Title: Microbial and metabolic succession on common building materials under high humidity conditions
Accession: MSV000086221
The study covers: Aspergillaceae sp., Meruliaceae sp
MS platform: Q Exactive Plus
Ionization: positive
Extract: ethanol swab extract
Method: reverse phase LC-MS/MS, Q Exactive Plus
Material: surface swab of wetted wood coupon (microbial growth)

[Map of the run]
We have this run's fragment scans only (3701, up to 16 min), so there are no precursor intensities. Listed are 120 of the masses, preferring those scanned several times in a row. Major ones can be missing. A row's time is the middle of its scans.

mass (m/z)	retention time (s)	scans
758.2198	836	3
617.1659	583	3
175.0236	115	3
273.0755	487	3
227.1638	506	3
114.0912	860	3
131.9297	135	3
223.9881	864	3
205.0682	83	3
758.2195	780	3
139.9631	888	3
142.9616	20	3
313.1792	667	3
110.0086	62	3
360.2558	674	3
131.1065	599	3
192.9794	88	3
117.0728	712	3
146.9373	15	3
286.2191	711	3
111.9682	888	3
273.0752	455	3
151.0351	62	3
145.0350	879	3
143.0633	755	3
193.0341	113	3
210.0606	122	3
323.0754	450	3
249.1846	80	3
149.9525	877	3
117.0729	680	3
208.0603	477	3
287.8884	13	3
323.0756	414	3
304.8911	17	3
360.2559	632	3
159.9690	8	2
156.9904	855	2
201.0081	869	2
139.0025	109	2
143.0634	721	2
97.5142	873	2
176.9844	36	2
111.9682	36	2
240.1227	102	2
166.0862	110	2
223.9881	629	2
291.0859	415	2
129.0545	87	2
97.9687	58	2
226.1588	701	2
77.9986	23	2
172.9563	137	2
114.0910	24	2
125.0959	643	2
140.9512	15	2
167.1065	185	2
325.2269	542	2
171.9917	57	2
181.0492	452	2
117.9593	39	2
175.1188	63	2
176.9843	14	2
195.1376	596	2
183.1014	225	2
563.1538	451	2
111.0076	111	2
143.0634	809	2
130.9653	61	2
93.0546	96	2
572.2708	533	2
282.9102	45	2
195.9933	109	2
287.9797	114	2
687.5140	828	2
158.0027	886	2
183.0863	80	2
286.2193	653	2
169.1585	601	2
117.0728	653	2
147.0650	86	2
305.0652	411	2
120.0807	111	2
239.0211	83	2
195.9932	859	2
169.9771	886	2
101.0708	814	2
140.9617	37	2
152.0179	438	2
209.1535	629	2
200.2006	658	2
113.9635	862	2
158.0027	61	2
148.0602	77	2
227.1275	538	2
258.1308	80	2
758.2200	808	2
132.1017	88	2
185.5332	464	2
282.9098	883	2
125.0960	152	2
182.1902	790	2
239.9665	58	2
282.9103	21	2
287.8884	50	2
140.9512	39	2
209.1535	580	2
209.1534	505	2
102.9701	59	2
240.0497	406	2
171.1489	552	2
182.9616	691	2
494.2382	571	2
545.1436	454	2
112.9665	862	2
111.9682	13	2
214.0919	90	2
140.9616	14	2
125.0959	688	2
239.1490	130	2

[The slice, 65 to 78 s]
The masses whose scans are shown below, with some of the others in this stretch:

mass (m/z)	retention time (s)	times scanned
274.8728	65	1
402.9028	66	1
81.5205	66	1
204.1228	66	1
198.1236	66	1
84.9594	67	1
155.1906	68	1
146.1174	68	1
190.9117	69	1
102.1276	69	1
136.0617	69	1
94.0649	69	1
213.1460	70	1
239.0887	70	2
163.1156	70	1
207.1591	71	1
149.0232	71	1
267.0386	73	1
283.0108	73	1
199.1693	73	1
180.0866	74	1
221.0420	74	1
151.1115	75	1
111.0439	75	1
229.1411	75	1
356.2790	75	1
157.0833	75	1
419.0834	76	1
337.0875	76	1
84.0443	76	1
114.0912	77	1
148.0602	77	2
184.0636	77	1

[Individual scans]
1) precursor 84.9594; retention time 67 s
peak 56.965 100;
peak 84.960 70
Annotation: Reads as inorganic or metal-containing ion. (p = 0.80)

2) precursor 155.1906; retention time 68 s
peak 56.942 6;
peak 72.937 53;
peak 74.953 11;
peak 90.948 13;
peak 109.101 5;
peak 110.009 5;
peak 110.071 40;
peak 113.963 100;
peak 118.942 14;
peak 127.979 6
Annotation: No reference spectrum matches. No confident formula.

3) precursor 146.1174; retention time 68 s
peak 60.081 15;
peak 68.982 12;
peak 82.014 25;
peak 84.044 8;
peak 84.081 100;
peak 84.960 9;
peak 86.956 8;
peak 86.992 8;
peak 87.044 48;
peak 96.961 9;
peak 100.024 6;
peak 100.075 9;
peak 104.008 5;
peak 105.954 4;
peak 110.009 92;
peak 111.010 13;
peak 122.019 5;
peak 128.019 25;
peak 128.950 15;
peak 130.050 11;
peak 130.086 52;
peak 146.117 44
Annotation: Tentative composition C7H16NO2+. (p = 0.78).
Annotated peaks:
146.117 precursor
130.086 C6H12NO2+ (CH4 lost)
100.075 C5H10NO+ (C2H6O lost)
87.044 C4H7O2+ (C3H9N lost)
84.081 C5H10N+ (C2H6O2 lost)
84.044 C4H6NO+
60.081 C3H10N+ (C4H6O2 lost)

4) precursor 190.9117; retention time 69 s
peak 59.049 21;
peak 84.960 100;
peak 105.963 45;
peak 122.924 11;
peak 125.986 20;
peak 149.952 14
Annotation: Reads as inorganic or metal-containing ion. (p = 0.80)

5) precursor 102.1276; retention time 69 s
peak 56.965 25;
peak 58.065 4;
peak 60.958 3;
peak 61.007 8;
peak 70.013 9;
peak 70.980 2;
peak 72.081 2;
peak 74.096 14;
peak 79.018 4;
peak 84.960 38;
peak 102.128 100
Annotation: The ion is C6H16N+.

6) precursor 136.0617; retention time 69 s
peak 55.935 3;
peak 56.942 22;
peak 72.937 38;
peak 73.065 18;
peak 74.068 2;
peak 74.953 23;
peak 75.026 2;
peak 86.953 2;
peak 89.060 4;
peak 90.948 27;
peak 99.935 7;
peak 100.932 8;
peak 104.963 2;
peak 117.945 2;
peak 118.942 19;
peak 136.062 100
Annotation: Tentative composition C5H6N5+. Some main peaks are unassigned, so the spectrum may be mixed.

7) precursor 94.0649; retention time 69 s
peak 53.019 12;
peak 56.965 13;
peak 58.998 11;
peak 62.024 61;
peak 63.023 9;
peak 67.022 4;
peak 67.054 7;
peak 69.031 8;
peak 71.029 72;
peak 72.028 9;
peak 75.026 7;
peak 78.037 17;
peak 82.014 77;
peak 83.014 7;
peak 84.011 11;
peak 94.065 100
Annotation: Tentative composition C6H8N+. The call may need more than this one scan. Some main peaks are unassigned, so the spectrum may be mixed.

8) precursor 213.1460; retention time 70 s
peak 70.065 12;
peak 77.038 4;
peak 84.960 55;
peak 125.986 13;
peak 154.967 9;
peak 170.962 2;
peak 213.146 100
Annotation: Reads as inorganic or metal-containing ion. (p = 0.80)

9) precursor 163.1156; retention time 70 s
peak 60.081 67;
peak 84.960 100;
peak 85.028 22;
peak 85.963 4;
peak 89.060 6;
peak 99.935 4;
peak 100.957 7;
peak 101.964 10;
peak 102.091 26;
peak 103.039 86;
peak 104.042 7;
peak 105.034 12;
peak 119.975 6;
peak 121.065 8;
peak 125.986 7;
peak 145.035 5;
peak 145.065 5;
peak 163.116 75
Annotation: The ion is C7H16NO3+. (p = 0.95) Likely class: Organonitrogen compounds. The selected precursor is its M+1 isotope peak.

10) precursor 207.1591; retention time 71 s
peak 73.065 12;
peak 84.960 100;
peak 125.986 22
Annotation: Tentative composition C10H23O4+. Some main peaks are unassigned, so the spectrum may be mixed.

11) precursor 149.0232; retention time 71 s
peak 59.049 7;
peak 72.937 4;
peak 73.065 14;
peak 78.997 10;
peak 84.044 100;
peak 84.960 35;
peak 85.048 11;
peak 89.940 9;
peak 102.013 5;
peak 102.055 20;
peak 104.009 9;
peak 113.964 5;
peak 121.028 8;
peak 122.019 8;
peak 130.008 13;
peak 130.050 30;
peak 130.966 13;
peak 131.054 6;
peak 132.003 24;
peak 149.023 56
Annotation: Tentative composition C8H5O3+. Some main peaks are unassigned, so the spectrum may be mixed.

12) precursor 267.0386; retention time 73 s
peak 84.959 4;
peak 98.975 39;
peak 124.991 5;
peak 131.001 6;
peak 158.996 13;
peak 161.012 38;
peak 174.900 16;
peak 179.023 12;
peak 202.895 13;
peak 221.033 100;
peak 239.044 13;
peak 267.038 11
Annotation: Reads as calcium adduct ion (CaC7H15O8+). (p = 0.75)

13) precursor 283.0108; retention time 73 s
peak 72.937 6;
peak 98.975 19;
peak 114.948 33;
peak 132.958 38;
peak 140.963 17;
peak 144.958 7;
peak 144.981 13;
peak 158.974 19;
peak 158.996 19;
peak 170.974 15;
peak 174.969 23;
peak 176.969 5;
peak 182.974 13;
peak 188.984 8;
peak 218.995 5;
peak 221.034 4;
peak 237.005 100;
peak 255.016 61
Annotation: Reads as inorganic or metal-containing ion. (p = 0.80)

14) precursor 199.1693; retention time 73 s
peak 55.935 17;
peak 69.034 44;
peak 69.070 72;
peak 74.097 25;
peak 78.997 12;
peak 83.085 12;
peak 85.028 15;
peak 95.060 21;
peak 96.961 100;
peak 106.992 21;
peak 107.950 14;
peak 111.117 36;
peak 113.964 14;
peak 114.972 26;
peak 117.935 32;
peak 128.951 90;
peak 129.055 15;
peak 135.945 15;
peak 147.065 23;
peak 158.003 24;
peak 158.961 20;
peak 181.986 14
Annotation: Ion C12H23O2+, likely [M+H]+ of C12H22O2; structure open. Some main peaks are unassigned, so the spectrum may be mixed.

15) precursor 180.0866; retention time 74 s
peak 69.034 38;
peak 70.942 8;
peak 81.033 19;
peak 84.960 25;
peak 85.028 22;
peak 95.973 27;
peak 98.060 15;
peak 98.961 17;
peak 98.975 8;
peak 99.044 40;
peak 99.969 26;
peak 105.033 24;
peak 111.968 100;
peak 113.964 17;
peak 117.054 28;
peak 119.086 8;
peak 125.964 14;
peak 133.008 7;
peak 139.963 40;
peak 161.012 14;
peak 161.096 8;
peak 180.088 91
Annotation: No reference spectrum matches. No confident formula. By mass alone: 117.054 C5H9O3+.

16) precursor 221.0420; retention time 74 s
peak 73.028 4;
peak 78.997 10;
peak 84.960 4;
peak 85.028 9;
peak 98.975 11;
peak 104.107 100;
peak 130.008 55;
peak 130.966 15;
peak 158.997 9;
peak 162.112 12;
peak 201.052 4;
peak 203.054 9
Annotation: The ion is C6H14KO6+. Another ion of the same compound would help confirm this. Some main peaks are unassigned, so the spectrum may be mixed.

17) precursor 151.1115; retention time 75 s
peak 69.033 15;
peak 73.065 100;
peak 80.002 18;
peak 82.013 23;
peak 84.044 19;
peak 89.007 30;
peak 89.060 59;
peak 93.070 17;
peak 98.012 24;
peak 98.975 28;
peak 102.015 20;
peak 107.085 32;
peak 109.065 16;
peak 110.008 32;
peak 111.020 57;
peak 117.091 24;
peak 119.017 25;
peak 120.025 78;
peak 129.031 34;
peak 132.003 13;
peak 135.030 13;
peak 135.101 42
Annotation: Tentative composition C10H15O+. Some main peaks are unassigned, so the spectrum may be mixed.

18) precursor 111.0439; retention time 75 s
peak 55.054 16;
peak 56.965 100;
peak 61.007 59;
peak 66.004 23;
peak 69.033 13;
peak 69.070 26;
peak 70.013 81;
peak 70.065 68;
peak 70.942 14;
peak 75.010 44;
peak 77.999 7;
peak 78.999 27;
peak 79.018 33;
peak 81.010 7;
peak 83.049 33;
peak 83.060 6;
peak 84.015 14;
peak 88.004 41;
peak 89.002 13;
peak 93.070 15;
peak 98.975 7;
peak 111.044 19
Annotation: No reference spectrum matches. No confident formula. Neutral losses: CO to 83.049, CH4O to 79.018, C2H2O to 69.033. By mass alone: 83.049 C5H7O+, 79.018 C5H3O+, 69.033 C4H5O+, 55.054 C4H7+.

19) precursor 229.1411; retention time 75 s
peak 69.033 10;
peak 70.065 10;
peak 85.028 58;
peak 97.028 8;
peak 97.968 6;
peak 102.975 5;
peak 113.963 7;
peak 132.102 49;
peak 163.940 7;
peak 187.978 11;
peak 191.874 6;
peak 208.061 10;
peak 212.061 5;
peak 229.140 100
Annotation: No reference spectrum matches. No confident formula. By mass alone: 70.065 C4H8N+.

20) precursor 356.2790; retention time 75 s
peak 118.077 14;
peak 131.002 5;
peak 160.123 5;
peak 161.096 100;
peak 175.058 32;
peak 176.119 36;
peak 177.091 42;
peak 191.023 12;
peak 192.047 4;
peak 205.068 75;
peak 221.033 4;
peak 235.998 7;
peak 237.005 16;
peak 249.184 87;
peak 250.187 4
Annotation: Tentative composition C20H38NO4+. This scan alone may not settle the call. Some main peaks are unassigned, so the spectrum may be mixed.

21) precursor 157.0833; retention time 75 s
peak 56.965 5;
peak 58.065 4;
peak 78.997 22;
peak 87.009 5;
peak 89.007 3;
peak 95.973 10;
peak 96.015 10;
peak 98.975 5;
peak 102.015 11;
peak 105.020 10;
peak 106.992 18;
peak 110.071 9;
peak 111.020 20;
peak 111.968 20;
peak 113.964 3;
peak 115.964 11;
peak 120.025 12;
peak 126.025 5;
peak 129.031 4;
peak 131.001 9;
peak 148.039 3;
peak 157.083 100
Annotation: Tentative composition C6H14NaO3+. This scan alone may not settle the call. Some main peaks are unassigned, so the spectrum may be mixed.

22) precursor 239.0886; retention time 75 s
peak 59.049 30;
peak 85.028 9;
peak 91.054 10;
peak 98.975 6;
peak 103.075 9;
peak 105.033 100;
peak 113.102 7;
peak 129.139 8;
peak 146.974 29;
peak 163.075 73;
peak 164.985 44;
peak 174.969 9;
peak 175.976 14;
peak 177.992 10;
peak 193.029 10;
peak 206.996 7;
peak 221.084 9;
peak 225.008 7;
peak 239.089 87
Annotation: [M+Na]+ of C10H16O5; best candidate, uncertain: Lactone G (AA-DEG), O=C1CCCCC(=O)OCCOCCO1. Another ion of the same compound would help confirm this. (p = 0.63).
Annotated peaks:
239.089 precursor
163.075 C10H11O2+
105.033 C7H5O+
103.075 C5H11O2+
91.054 C7H7+
85.028 C4H5O2+
59.049 C3H7O+

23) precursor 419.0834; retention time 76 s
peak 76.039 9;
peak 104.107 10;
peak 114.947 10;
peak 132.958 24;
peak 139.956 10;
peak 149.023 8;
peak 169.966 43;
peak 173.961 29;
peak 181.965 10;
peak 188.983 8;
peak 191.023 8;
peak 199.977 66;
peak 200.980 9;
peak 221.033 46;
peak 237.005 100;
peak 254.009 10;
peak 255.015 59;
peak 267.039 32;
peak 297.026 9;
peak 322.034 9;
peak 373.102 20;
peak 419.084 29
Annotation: Reads as iron adduct ion (FeC12H27O12+). This scan alone may not settle the call. (p = 0.78)

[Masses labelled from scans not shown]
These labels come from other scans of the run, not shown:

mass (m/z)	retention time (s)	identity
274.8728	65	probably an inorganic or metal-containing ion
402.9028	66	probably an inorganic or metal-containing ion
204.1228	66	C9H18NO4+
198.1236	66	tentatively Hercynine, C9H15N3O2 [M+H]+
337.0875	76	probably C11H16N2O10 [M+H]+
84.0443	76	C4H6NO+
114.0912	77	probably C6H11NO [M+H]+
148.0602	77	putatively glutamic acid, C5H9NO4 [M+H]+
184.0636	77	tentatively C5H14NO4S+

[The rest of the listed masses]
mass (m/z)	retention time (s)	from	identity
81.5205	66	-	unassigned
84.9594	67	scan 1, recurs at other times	probably an inorganic or metal-containing ion (perhaps background, or a peak's tail)
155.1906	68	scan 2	unassigned
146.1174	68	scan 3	tentatively C7H16NO2+
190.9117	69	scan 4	probably an inorganic or metal-containing ion
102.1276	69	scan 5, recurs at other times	probably C6H16N+ (perhaps background, or a peak's tail)
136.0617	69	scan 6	tentatively C5H6N5+ (the spectrum may be mixed)
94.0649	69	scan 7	tentatively C6H8N+ (the spectrum may be mixed)
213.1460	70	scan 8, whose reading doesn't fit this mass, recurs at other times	unassigned (perhaps background, or a peak's tail)
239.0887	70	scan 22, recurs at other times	tentatively Lactone G (AA-DEG), C10H16O5 [M+Na]+, usually a lab contaminant (perhaps background, or a peak's tail)
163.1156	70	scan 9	perhaps an isotope peak of C7H16NO3+
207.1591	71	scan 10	tentatively C10H23O4+ (the spectrum may be mixed)
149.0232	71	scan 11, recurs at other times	tentatively C8H5O3+ (the spectrum may be mixed) (perhaps background, or a peak's tail)
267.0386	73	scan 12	probably a calcium adduct ion
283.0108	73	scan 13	probably an inorganic or metal-containing ion
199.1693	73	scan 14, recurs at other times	probably C12H22O2 [M+H]+ (the spectrum may be mixed) (perhaps background, or a peak's tail)
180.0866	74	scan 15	unassigned
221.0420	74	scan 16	probably C6H14KO6+ (the spectrum may be mixed)
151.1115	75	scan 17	tentatively C10H15O+ (the spectrum may be mixed)
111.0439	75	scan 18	unassigned
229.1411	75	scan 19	unassigned
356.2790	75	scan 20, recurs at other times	tentatively C20H38NO4+ (the spectrum may be mixed) (perhaps background, or a peak's tail)
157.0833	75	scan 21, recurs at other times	tentatively C6H14NaO3+ (the spectrum may be mixed) (perhaps background, or a peak's tail)
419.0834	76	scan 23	probably an iron adduct ion